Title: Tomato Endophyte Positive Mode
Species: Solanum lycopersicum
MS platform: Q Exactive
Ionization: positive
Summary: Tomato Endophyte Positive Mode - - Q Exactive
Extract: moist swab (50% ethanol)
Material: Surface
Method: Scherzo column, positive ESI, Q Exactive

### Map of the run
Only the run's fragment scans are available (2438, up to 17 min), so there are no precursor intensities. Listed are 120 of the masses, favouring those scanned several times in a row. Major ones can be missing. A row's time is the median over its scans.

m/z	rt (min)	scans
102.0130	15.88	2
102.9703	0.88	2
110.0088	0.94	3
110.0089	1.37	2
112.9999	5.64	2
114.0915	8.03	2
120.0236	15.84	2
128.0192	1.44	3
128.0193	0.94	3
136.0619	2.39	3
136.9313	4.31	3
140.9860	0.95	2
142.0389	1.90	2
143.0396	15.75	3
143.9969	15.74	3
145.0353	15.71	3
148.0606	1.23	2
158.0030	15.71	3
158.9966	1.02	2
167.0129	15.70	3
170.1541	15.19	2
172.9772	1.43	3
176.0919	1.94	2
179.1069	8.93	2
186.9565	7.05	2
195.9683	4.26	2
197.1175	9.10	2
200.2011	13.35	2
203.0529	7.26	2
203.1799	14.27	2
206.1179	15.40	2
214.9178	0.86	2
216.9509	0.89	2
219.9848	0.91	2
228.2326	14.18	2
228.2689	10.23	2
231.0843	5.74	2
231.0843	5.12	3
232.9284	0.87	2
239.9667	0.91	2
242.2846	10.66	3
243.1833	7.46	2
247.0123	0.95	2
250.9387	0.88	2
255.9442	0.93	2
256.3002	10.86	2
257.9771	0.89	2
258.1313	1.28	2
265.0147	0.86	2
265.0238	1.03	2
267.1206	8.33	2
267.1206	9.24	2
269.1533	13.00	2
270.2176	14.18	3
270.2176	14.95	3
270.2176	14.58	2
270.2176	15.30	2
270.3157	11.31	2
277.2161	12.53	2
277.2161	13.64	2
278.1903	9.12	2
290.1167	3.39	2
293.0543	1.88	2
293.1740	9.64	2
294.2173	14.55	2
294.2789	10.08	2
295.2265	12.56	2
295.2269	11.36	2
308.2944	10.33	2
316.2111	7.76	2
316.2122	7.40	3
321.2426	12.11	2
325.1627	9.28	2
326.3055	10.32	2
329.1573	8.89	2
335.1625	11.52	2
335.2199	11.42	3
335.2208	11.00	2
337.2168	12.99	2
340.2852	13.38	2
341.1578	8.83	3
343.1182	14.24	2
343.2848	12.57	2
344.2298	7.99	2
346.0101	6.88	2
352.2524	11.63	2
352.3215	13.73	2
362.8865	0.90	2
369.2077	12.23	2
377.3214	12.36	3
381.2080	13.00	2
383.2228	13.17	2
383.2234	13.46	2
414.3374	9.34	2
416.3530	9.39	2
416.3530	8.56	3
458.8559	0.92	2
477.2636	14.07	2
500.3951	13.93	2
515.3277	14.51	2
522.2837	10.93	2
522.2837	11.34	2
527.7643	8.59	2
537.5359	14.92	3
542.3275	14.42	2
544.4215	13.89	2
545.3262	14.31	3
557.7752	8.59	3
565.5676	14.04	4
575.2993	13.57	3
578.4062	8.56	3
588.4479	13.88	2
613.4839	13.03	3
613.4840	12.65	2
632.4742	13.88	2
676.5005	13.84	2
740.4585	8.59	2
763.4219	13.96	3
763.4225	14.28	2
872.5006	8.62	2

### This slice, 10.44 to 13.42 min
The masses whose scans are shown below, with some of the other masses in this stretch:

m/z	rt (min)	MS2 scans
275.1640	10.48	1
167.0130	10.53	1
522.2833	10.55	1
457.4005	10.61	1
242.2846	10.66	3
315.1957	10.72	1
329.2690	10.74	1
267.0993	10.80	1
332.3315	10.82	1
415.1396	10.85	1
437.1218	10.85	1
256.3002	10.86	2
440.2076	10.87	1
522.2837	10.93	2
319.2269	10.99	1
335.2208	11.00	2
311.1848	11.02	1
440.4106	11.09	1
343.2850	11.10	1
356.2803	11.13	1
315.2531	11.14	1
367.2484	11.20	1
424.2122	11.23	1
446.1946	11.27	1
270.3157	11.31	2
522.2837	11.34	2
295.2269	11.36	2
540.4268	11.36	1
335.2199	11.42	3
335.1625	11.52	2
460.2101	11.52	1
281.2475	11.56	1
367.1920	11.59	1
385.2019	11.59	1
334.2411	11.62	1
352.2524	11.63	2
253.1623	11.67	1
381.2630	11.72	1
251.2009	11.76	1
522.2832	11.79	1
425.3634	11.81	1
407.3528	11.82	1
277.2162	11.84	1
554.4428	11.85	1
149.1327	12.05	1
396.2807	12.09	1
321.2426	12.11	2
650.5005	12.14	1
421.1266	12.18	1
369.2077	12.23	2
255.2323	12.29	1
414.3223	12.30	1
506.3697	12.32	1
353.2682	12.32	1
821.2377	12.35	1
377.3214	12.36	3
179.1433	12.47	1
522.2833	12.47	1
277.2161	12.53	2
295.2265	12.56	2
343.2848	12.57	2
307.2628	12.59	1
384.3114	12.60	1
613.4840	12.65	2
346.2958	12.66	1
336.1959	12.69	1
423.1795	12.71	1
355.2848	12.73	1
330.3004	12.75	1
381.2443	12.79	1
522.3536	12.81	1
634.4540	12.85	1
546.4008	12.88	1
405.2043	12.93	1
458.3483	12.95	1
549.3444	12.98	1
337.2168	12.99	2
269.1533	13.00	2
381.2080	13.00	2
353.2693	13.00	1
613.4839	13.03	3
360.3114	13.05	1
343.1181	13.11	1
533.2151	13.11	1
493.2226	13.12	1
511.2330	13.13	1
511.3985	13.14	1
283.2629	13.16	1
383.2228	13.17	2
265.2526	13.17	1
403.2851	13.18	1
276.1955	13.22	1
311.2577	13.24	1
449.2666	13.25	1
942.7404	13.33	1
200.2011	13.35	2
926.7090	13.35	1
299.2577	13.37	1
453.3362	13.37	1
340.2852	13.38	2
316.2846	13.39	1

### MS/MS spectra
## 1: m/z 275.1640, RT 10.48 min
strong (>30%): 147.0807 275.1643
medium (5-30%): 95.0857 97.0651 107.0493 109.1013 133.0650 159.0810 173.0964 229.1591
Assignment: [M+H]+ of C17H22O3; best candidate, uncertain: Podocarpic acid, CC1(C(=O)O)CCCC2(C)c3cc(O)ccc3CCC12.
Ranked candidates for C17H22O3 [M+H]+:
0.53 Podocarpic acid, CC1(C(=O)O)CCCC2(C)c3cc(O)ccc3CCC12
0.16 13-Hydroxy-8,11,13-podocarpatrien-18-oic acid, CC1(C(=O)O)CCCC2(C)c3ccc(O)cc3CCC12
0.31 something else
Peak assignments:
95.0857: C7H11+ (loss of C10H12O3)
97.0651: C6H9O+ (loss of C11H14O2)
107.0493: C7H7O+ (loss of C10H16O2)
109.1013: C8H13+ (loss of C9H10O3)
133.0650: C9H9O+ (loss of C8H14O2)
147.0807: C10H11O+ (loss of C7H12O2)
159.0810: C11H11O+ (loss of C6H12O2)
173.0964: C12H13O+ (loss of C5H10O2)
229.1591: C16H21O+ (loss of CH2O2)
275.1643: precursor

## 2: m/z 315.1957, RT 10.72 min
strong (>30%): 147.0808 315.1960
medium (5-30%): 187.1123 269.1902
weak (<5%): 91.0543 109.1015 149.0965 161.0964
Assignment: C20H27O3+; most likely C20H26O3 as [M+H]+. No structure assigned.
Ranked candidates for C20H26O3 [M+H]+:
0.30 CC(C)c1ccc2c(c1)C(=O)CC1C(C)(C(=O)O)CCCC21C
0.04 C=C(C)c1ccc2c(c1)CCC1C(C)(CCCC1(C)C(=O)O)O2
0.03 12-Oxograndiflorenic acid, C=C1CC23CCC4C(C)(C(=O)O)CCCC4(C)C2=CC(=O)C1C3
0.63 something else
Peak assignments:
91.0543: C7H7+
109.1015: C8H13+
147.0808: C10H11O+ (loss of C10H16O2)
149.0965: C10H13O+ (loss of C10H14O2)
161.0964: C11H13O+ (loss of C9H14O2)
187.1123: C13H15O+ (loss of C7H12O2)
269.1902: C19H25O+ (loss of CH2O2)
315.1960: precursor

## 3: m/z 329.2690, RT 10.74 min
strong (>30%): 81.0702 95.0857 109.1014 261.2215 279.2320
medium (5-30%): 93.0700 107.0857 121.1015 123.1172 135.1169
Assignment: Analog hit: 8-hydroxy-8-(3-octyloxiran-2-yl)octanoic acid | CCCCCCCCC1OC1C(O)CCCCCCC(=O)O | [M+H]+ | delta +14.0157 | +CH2. (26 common, 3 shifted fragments) Ion C19H37O4+, neutral C19H36O4. Suggests one more CH2 (methylated form or homolog). The formula is firmer than the structure.
Peak assignments:
81.0702: C6H9+
93.0700: C7H9+
95.0857: C7H11+
107.0857: C8H11+
109.1014: C8H13+
121.1015: C9H13+
123.1172: C9H15+
135.1169: C10H15+
261.2215: C18H29O+
279.2320: C18H31O2+

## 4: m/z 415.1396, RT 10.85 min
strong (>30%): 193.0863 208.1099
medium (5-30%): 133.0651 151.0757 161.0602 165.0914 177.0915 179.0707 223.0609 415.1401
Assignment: C22H23O8+; most likely C22H22O8 as [M+H]+. No structure assigned.
Ranked candidates for C22H22O8 [M+H]+:
0.06 COc1cc(C2Oc3c(OC)cc4ccc(=O)oc4c3OC2C)cc(OC)c1OC (in silico)
0.05 COc1cc(C2Oc3c(c(OC)cc4ccc(=O)oc34)OC2C)cc(OC)c1OC (in silico)
0.89 something else
Peak assignments:
133.0651: C9H9O+
151.0757: C9H11O2+
161.0602: C10H9O2+
165.0914: C10H13O2+
177.0915: C11H13O2+
179.0707: C10H11O3+
193.0863: C11H13O3+
208.1099: C12H16O3+•
223.0609: C11H11O5+ (loss of C11H12O3)
415.1401: precursor

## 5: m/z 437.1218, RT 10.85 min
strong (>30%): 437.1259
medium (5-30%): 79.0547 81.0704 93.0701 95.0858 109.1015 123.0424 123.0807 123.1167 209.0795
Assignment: Comes out with scan 4, and the two masses fit one molecule, C22H22O8, as [M+H]+ there and [M+Na]+ here. Without that clue: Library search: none. Tentative formulas, best first: C22H22NaO8+ 0.09. Small ions: 123.1167 C9H15+, 123.0807 C8H11O+, 109.1015 C8H13+, 95.0858 C7H11+, 93.0701 C7H9+, 81.0704 C6H9+, 79.0547 C6H7+.

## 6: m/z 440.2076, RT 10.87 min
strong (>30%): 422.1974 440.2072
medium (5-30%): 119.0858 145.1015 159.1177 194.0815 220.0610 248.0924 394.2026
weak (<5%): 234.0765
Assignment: Composition C25H30NO6+; not identified further.
Peak assignments:
119.0858: C9H11+
145.1015: C11H13+
159.1177: C12H15+
194.0815: C10H12NO3+
220.0610: C11H10NO4+
234.0765: C12H12NO4+
248.0924: C13H14NO4+ (loss of C12H16O2)
394.2026: C24H28NO4+ (loss of CH2O2)
422.1974: C25H28NO5+ (loss of H2O)
440.2072: precursor

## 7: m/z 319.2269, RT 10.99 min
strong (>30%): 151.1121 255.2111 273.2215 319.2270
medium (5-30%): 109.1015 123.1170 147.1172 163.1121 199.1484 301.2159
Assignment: Composition C20H31O3+; not identified further.
Peak assignments:
109.1015: C8H13+
123.1170: C9H15+ (loss of C11H16O3)
147.1172: C11H15+ (loss of C9H16O3)
151.1121: C10H15O+ (loss of C10H16O2)
163.1121: C11H15O+ (loss of C9H16O2)
199.1484: C15H19+ (loss of C5H12O3)
255.2111: C19H27+ (loss of CH2O2 + H2O)
273.2215: C19H29O+ (loss of CH2O2)
301.2159: C20H29O2+ (loss of H2O)
319.2270: precursor

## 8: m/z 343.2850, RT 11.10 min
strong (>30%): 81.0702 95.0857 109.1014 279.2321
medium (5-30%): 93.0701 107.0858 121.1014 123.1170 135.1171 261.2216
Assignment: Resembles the [M+H]+ spectrum of FA 18:2 ethyl ester (m/z 309.2788); the precursor differs by +H2O2. 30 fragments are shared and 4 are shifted. That gives C20H38O4 ([M+H]+). Likely change: two hydroxyls across a double bond. The scaffold is a hypothesis.
Peak assignments:
81.0702: C6H9+
93.0701: C7H9+
95.0857: C7H11+
107.0858: C8H11+
109.1014: C8H13+
121.1014: C9H13+
123.1170: C9H15+
135.1171: C10H15+
279.2321: C18H31O2+

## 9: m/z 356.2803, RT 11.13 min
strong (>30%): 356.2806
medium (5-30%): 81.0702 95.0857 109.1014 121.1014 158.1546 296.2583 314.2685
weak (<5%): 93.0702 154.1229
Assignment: Composition C20H38NO4+; not identified further.
Peak assignments:
81.0702: C6H9+
93.0702: C7H9+
95.0857: C7H11+
109.1014: C8H13+
121.1014: C9H13+
154.1229: C9H16NO+
158.1546: C9H20NO+ (loss of C11H18O3)
296.2583: C18H34NO2+ (loss of C2H4O2)
314.2685: C18H36NO3+ (loss of C2H2O)
356.2806: precursor

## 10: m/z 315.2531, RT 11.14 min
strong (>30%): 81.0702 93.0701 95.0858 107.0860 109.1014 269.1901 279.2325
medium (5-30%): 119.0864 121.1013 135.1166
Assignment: C18H35O4+; most likely C18H34O4 as [M+H]+. No structure assigned.
Peak assignments:
81.0702: C6H9+
93.0701: C7H9+
95.0858: C7H11+
107.0860: C8H11+
109.1014: C8H13+
119.0864: C9H11+
121.1013: C9H13+
135.1166: C10H15+
279.2325: C18H31O2+ (loss of 2 H2O)

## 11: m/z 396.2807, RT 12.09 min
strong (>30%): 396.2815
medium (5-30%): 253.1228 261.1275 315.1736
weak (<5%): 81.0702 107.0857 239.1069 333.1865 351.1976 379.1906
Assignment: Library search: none. No formula scored well. Small ions: 107.0857 C8H11+, 81.0702 C6H9+.

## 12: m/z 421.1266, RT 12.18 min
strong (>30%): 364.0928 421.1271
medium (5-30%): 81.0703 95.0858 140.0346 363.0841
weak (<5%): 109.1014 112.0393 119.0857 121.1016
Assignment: Ion formula probably C22H22NaO7+.
Ranked candidates for C22H22O7 [M+Na]+:
0.36 Deoxypodophyllotoxin, COc1cc(C2c3cc4c(cc3CC3COC(=O)C32)OCO4)cc(OC)c1OC
0.03 COc1cc(C=C2Oc3cc(OC(=O)C(C)C)ccc3C2=O)cc(OC)c1OC
0.61 something else
Peak assignments:
81.0703: C6H9+
95.0858: C7H11+
109.1014: C8H13+
119.0857: C9H11+
121.1016: C9H13+
363.0841: C19H16NaO6+ (loss of C3H6O)
421.1271: precursor

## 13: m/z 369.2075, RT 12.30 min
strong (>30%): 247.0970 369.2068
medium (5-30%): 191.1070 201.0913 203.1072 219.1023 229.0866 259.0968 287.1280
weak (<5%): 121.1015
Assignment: Ion formula probably C23H29O4+.
Peak assignments:
121.1015: C9H13+
191.1070: C12H15O2+ (loss of C11H14O2)
201.0913: C13H13O2+ (loss of C10H16O2)
203.1072: C13H15O2+ (loss of C10H14O2)
219.1023: C13H15O3+ (loss of C10H14O)
229.0866: C14H13O3+ (loss of C9H16O)
247.0970: C14H15O4+ (loss of C9H14)
259.0968: C15H15O4+ (loss of C8H14)
287.1280: C17H19O4+ (loss of C6H10)
369.2068: precursor

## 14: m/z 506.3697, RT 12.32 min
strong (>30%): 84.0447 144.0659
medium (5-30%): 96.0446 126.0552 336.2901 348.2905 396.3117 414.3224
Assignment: C26H52NO8+; most likely C26H51NO8 as [M+H]+. No structure assigned.
Peak assignments:
84.0447: C4H6NO+
96.0446: C5H6NO+
126.0552: C6H8NO2+
144.0659: C6H10NO3+
396.3117: C23H42NO4+
414.3224: C23H44NO5+ (loss of C3H8O3)

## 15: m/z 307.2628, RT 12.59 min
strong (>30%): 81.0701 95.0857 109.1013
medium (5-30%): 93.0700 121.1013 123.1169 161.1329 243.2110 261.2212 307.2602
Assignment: C20H35O2+; most likely C20H34O2 as [M+H]+. No structure assigned.
Peak assignments:
81.0701: C6H9+
93.0700: C7H9+
95.0857: C7H11+
109.1013: C8H13+ (loss of C12H22O2)
121.1013: C9H13+ (loss of C11H22O2)
123.1169: C9H15+ (loss of C11H20O2)
161.1329: C12H17+ (loss of C8H18O2)
243.2110: C18H27+
261.2212: C18H29O+ (loss of C2H6O)
307.2602: precursor

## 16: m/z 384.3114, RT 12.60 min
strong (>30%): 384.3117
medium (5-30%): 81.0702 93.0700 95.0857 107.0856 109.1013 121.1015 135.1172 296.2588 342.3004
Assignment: Composition C22H42NO4+; not identified further.
Peak assignments:
81.0702: C6H9+
93.0700: C7H9+
95.0857: C7H11+
107.0856: C8H11+
109.1013: C8H13+
121.1015: C9H13+
135.1172: C10H15+
296.2588: C18H34NO2+ (loss of C4H8O2)
342.3004: C20H40NO3+ (loss of C2H2O)
384.3117: precursor

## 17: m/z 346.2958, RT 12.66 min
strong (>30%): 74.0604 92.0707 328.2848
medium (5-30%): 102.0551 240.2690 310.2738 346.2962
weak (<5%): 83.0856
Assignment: C19H40NO4+; most likely C19H39NO4 as [M+H]+. No structure assigned.
Ranked candidates for C19H39NO4 [M+H]+:
0.16 CCCCCCCCCCCCCCC(O)C(=O)NC(CO)CO (in silico)
0.84 something else
Peak assignments:
74.0604: C3H8NO+
83.0856: C6H11+
92.0707: C3H10NO2+
102.0551: C4H8NO2+
240.2690: C16H34N+ (loss of C3H6O4)
310.2738: C19H36NO2+ (loss of 2 H2O)
328.2848: C19H38NO3+ (loss of H2O)
346.2962: precursor

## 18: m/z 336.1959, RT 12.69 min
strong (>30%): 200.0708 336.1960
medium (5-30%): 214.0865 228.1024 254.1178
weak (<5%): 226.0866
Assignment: Composition C22H26NO2+; not identified further.
Peak assignments:
200.0708: C12H10NO2+ (loss of C10H16)
214.0865: C13H12NO2+ (loss of C9H14)
226.0866: C14H12NO2+ (loss of C8H14)
228.1024: C14H14NO2+ (loss of C8H12)
254.1178: C16H16NO2+ (loss of C6H10)
336.1960: precursor

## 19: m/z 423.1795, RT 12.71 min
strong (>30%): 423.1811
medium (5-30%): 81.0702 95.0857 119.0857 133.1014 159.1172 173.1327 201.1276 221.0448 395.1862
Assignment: Ion formula probably C25H27O6+.
Peak assignments:
81.0702: C6H9+
95.0857: C7H11+
119.0857: C9H11+
133.1014: C10H13+
159.1172: C12H15+
173.1327: C13H17+
201.1276: C14H17O+
221.0448: C11H9O5+
395.1862: C24H27O5+ (loss of CO)
423.1811: precursor

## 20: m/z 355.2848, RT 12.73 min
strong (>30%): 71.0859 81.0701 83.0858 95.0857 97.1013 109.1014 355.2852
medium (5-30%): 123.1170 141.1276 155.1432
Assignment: C21H39O4+; most likely C21H38O4 as [M+H]+. No structure assigned. Likely class: Fatty Acyls.
Peak assignments:
71.0859: C5H11+
81.0701: C6H9+
83.0858: C6H11+
95.0857: C7H11+
97.1013: C7H13+
109.1014: C8H13+
123.1170: C9H15+
141.1276: C9H17O+
155.1432: C10H19O+
355.2852: precursor

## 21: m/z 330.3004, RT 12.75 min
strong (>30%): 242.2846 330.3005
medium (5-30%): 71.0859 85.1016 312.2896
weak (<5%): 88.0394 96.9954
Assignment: [M+H]+ of C19H39NO3; a weak lead is N-hexadecyl-2,3-dihydroxypropanamide, CCCCCCCCCCCCCCCCNC(=O)C(O)CO or something close to it.
Peak assignments:
71.0859: C5H11+
85.1016: C6H13+
88.0394: C3H6NO2+
242.2846: C16H36N+ (loss of C3H4O3)
312.2896: C19H38NO2+ (loss of H2O)
330.3005: precursor

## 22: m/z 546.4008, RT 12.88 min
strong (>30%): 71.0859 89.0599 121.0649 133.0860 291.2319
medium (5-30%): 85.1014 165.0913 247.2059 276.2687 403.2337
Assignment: Composition C29H56NO8+; not identified further.
Peak assignments:
71.0859: C5H11+
85.1014: C6H13+
121.0649: C8H9O+
165.0913: C10H13O2+
247.2059: C17H27O+
276.2687: C19H34N+
291.2319: C19H31O2+
403.2337: C20H35O8+ (loss of C9H21N)

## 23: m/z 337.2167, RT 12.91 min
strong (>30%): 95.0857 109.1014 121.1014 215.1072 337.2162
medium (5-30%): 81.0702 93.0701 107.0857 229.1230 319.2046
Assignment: Composition C23H29O2+; not identified further.
Peak assignments:
81.0702: C6H9+
93.0701: C7H9+
95.0857: C7H11+
107.0857: C8H11+
109.1014: C8H13+
121.1014: C9H13+
215.1072: C14H15O2+ (loss of C9H14)
229.1230: C15H17O2+ (loss of C8H12)
319.2046: C23H27O+ (loss of H2O)
337.2162: precursor

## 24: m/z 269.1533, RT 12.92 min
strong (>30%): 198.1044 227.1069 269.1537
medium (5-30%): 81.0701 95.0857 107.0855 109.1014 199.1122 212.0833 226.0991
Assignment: Composition C18H21O2+; not identified further.
Peak assignments:
81.0701: C6H9+ (loss of C12H12O2)
95.0857: C7H11+ (loss of C11H10O2)
107.0855: C8H11+ (loss of C10H10O2)
109.1014: C8H13+ (loss of C10H8O2)
198.1044: C14H14O+•
199.1122: C14H15O+ (loss of C4H6O)
212.0833: C14H12O2+•
226.0991: C15H14O2+•
227.1069: C15H15O2+ (loss of C3H6)
269.1537: precursor

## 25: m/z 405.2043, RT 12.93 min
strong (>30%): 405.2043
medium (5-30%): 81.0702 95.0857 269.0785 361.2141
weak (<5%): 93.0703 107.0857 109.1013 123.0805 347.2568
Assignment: Composition C24H30NaO4+; not identified further. Another ion of the same compound would help confirm this.
Peak assignments:
81.0702: C6H9+
93.0703: C7H9+
95.0857: C7H11+
107.0857: C8H11+
109.1013: C8H13+
123.0805: C8H11O+
269.0785: C14H14NaO4+ (loss of C10H16)
361.2141: C23H30NaO2+ (loss of CO2)
405.2043: precursor

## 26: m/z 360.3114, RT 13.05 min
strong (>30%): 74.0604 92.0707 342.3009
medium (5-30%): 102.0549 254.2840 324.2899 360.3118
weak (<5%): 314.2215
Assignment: C20H42NO4+; most likely C20H41NO4 as [M+H]+. No structure assigned.
Peak assignments:
74.0604: C3H8NO+
92.0707: C3H10NO2+
102.0549: C4H8NO2+
254.2840: C17H36N+ (loss of C3H6O4)
324.2899: C20H38NO2+ (loss of 2 H2O)
342.3009: C20H40NO3+ (loss of H2O)
360.3118: precursor

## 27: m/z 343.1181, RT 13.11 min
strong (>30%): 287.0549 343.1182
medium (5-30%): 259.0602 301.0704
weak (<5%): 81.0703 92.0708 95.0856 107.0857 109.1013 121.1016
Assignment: Ion formula probably C19H19O6+.
Ranked candidates for C19H18O6 [M+H]+:
0.22 1,4,6-Trihydroxy-5-methoxy-7-prenylxanthone, COc1c(O)c(CC=C(C)C)cc2c(=O)c3c(O)ccc(O)c3oc12
0.05 COc1cc(O)c2c(=O)c3c(CC=C(C)C)cc(O)c(O)c3oc2c1
0.03 CC(C)COc1c(-c2ccc(O)cc2)oc2cc(O)cc(O)c2c1=O
0.70 something else
Peak assignments:
81.0703: C6H9+
95.0856: C7H11+
107.0857: C8H11+
109.1013: C8H13+
121.1016: C9H13+
259.0602: C14H11O5+ (loss of C5H8O)
287.0549: C15H11O6+ (loss of C4H8)
301.0704: C16H13O6+ (loss of C3H6)
343.1182: precursor

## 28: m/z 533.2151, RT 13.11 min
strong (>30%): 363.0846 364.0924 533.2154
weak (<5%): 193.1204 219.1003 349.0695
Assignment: Ion formula probably C29H34NaO8+. Another ion of the same compound would help confirm this.
Peak assignments:
193.1204: C10H18NaO2+
219.1003: C11H16NaO3+
363.0846: C19H16NaO6+ (loss of C10H18O2)
364.0924: C19H17NaO6+•
533.2154: precursor

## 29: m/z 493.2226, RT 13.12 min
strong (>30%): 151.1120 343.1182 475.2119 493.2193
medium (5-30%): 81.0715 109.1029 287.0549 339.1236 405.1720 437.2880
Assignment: Ion formula probably C29H33O7+.
Peak assignments:
151.1120: C10H15O+
287.0549: C15H11O6+
339.1236: C20H19O5+ (loss of C9H14O2)
343.1182: C19H19O6+ (loss of C10H14O)
405.1720: C25H25O5+ (loss of C4H8O2)
475.2119: C29H31O6+ (loss of H2O)
493.2193: precursor

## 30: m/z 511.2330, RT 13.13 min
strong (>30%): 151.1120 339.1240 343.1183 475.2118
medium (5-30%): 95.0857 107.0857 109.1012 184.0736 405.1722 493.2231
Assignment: Ion formula probably C29H35O8+.
Peak assignments:
95.0857: C7H11+
107.0857: C8H11+
109.1012: C8H13+
151.1120: C10H15O+
339.1240: C20H19O5+ (loss of C9H16O3)
343.1183: C19H19O6+ (loss of C10H16O2)
405.1722: C25H25O5+ (loss of C4H10O3)
475.2118: C29H31O6+ (loss of 2 H2O)
493.2231: C29H33O7+ (loss of H2O)

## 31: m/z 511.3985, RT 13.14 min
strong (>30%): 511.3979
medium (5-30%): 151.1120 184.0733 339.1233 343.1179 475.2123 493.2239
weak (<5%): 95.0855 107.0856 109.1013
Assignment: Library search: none. No formula scored well. Small ions: 151.1120 C10H15O+, 109.1013 C8H13+, 107.0856 C8H11+, 95.0855 C7H11+.

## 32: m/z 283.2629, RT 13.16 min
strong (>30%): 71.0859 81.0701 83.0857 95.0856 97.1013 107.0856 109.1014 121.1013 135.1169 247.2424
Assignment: Tentative: FA 18:1 (C18H34O2, [M+H]+).
Peak assignments:
71.0859: C5H11+
81.0701: C6H9+
83.0857: C6H11+
95.0856: C7H11+ (loss of C11H24O2)
97.1013: C7H13+ (loss of C11H22O2)
107.0856: C8H11+
109.1014: C8H13+ (loss of C10H22O2)
121.1013: C9H13+
135.1169: C10H15+
247.2424: C18H31+ (loss of 2 H2O)

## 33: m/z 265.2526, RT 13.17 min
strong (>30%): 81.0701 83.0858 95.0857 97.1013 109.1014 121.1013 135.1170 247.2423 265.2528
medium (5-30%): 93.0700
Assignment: Appears at about the same time as scan 32, and the two masses fit one molecule, C18H34O2, as [M+H]+ there and [M+H-H2O]+ here. So this ion is probably C18H33O+.
Peak assignments:
81.0701: C6H9+ (loss of C12H24O)
83.0858: C6H11+ (loss of C12H22O)
93.0700: C7H9+ (loss of C11H24O)
95.0857: C7H11+ (loss of C11H22O)
97.1013: C7H13+ (loss of C11H20O)
109.1014: C8H13+ (loss of C10H20O)
121.1013: C9H13+ (loss of C9H20O)
135.1170: C10H15+ (loss of C8H18O)
247.2423: C18H31+ (loss of H2O)
265.2528: precursor

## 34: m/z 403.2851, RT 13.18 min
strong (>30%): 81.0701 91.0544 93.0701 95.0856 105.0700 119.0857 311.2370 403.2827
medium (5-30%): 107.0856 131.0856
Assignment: Composition C25H39O4+; not identified further.
Peak assignments:
81.0701: C6H9+
91.0544: C7H7+
93.0701: C7H9+
95.0856: C7H11+
105.0700: C8H9+
107.0856: C8H11+
119.0857: C9H11+
131.0856: C10H11+
311.2370: C22H31O+ (loss of C3H8O3)
403.2827: precursor

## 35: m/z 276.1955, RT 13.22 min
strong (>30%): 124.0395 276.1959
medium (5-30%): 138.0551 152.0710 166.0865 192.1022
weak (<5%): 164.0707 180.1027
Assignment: Composition C17H26NO2+; not identified further.
Peak assignments:
124.0395: C6H6NO2+ (loss of C11H20)
138.0551: C7H8NO2+ (loss of C10H18)
152.0710: C8H10NO2+ (loss of C9H16)
164.0707: C9H10NO2+ (loss of C8H16)
166.0865: C9H12NO2+ (loss of C8H14)
180.1027: C10H14NO2+ (loss of C7H12)
192.1022: C11H14NO2+ (loss of C6H12)
276.1959: precursor

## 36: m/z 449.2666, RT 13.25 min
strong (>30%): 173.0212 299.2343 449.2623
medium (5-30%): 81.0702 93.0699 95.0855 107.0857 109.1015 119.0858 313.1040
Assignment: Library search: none. No formula scored well. Small ions: 119.0858 C9H11+, 109.1015 C8H13+, 107.0857 C8H11+, 95.0855 C7H11+, 93.0699 C7H9+, 81.0702 C6H9+.

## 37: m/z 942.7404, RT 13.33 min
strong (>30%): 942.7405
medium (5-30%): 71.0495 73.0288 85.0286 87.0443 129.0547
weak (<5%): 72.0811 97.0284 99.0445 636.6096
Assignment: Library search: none. No formula scored well. Small ions: 99.0445 C5H7O2+, 87.0443 C4H7O2+, 85.0286 C4H5O2+, 73.0288 C3H5O2+, 72.0811 C4H10N+, 71.0495 C4H7O+.

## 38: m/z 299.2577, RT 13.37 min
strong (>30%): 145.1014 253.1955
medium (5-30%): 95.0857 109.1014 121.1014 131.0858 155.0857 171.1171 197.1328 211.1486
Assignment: Composition C18H35O3+; not identified further.
Ranked candidates for C18H34O3 [M+H]+:
0.09 10-Oxooctadecanoic acid, CCCCCCCCC(=O)CCCCCCCCC(=O)O
0.06 FA 18:1+1O, CCCCCCCCC1OC1CCCCCCCC(=O)O
0.85 something else
Peak assignments:
95.0857: C7H11+
109.1014: C8H13+ (loss of C10H22O3)
121.1014: C9H13+
131.0858: C10H11+
145.1014: C11H13+

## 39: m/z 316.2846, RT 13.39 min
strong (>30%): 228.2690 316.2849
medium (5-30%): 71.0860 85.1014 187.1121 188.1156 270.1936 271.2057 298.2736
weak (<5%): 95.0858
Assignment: Composition C18H38NO3+; not identified further.
Ranked candidates for C18H34O3 [M+NH4]+:
0.21 methyl 2-tetradecyloxirane-2-carboxylate, CCCCCCCCCCCCCCC1(C(=O)OC)CO1
0.79 something else
Peak assignments:
71.0860: C5H11+
85.1014: C6H13+
95.0858: C7H11+
228.2690: C15H34N+ (loss of C3H4O3)
298.2736: C18H36NO2+ (loss of H2O)
316.2849: precursor

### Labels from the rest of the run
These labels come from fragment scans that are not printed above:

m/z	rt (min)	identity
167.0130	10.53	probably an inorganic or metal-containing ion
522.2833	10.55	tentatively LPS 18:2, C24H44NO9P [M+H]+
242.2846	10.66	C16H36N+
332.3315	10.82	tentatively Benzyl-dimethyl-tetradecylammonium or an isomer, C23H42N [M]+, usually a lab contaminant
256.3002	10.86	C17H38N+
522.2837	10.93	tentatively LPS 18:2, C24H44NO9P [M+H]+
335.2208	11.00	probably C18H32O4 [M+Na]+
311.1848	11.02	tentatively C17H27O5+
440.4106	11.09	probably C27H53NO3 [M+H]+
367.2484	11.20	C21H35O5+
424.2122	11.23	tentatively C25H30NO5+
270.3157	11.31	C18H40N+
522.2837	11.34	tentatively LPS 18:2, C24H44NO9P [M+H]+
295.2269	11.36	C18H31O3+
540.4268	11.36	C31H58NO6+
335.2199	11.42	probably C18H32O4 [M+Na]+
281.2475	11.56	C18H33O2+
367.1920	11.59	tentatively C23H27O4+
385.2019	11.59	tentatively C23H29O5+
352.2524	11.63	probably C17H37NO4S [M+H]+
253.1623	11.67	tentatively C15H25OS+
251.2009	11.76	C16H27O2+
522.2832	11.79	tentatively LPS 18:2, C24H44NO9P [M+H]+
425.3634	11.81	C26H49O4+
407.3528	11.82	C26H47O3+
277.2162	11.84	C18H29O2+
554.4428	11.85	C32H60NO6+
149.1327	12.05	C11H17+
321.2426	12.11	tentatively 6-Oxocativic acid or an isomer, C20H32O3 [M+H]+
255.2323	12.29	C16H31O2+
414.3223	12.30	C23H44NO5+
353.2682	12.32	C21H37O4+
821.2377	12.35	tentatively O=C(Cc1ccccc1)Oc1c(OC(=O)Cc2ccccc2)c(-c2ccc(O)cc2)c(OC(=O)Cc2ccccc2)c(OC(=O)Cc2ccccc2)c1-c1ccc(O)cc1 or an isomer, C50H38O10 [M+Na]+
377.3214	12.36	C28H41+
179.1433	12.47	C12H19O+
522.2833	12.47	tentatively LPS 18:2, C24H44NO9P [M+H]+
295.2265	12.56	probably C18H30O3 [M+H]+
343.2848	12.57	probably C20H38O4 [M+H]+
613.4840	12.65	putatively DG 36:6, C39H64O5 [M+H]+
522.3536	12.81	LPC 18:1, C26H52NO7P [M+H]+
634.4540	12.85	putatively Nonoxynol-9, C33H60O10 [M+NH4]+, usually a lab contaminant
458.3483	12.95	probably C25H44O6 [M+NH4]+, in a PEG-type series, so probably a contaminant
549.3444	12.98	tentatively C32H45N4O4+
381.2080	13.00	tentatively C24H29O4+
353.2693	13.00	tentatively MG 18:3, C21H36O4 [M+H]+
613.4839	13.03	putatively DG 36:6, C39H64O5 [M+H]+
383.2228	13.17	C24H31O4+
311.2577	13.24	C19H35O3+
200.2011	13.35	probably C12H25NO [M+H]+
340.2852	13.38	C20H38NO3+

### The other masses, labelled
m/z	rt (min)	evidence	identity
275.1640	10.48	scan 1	tentatively Podocarpic acid, C17H22O3 [M+H]+
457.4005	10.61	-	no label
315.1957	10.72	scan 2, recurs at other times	probably C20H26O3 [M+H]+ (perhaps background, or a peak's tail)
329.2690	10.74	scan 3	probably C19H36O4 [M+H]+
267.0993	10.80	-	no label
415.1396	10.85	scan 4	probably C22H22O8 [M+H]+
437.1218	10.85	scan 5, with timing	probably [M+Na]+ of the molecule that gives 415.1396 (C22H22O8)
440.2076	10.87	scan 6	C25H30NO6+
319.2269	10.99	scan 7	C20H31O3+
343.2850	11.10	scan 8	probably C20H38O4 [M+H]+
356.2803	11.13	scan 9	C20H38NO4+
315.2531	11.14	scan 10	probably C18H34O4 [M+H]+
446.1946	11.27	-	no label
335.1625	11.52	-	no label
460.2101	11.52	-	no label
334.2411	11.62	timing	probably [M+H-H2O]+ of the molecule that gives 352.2524 (C17H37NO4S)
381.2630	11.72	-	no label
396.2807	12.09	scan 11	no label
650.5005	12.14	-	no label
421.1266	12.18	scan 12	tentatively C22H22NaO7+
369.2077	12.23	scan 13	tentatively C23H29O4+
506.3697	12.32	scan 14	probably C26H51NO8 [M+H]+
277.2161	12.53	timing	probably [M+H-H2O]+ of the molecule that gives 295.2265 (C18H30O3)
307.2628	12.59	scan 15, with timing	probably [M+H-2H2O]+ of the molecule that gives 343.2848 (C20H38O4)
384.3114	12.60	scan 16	C22H42NO4+
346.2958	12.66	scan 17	probably C19H39NO4 [M+H]+
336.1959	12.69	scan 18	C22H26NO2+
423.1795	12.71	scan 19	tentatively C25H27O6+
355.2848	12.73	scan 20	probably C21H38O4 [M+H]+
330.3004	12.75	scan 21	tentatively N-hexadecyl-2,3-dihydroxypropanamide or an isomer, C19H39NO3 [M+H]+
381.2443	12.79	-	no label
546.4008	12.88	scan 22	C29H56NO8+, in a PEG-type series, so probably a contaminant
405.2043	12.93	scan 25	probably C24H30NaO4+
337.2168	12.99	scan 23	C23H29O2+
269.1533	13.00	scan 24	C18H21O2+
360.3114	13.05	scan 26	probably C20H41NO4 [M+H]+
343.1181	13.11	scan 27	tentatively C19H19O6+
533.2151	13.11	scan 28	tentatively C29H34NaO8+
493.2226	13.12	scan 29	tentatively C29H33O7+
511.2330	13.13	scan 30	tentatively C29H35O8+
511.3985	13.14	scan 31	no label
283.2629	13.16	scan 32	tentatively FA 18:1 or an isomer, C18H34O2 [M+H]+
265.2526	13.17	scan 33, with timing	probably [M+H-H2O]+ of the molecule that gives 283.2629 (tentatively FA 18:1 or an isomer)
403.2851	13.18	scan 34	C25H39O4+
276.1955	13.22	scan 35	C17H26NO2+
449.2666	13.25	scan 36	no label
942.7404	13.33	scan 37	no label
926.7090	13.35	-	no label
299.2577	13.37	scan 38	C18H35O3+
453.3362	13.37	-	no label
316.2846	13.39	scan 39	C18H38NO3+

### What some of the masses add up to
- At 10.85 min, 2 masses probably come from one molecule, C22H22O8: 415.1396 [M+H]+ and 437.1218 [M+Na]+.
- At 11.63 min, 2 masses probably come from one molecule, C17H37NO4S: 352.2524 [M+H]+ and 334.2411 [M+H-H2O]+.
- At 12.56 min, 2 masses probably come from one molecule, C18H30O3: 295.2265 [M+H]+ and 277.2161 [M+H-H2O]+.
- At 12.57 min, 2 masses probably come from one molecule, C20H38O4: 343.2848 [M+H]+ and 307.2628 [M+H-2H2O]+.
- At 13.16 min, 2 masses probably come from one molecule, tentatively FA 18:1 or an isomer (C18H34O2): 283.2629 [M+H]+ and 265.2526 [M+H-H2O]+.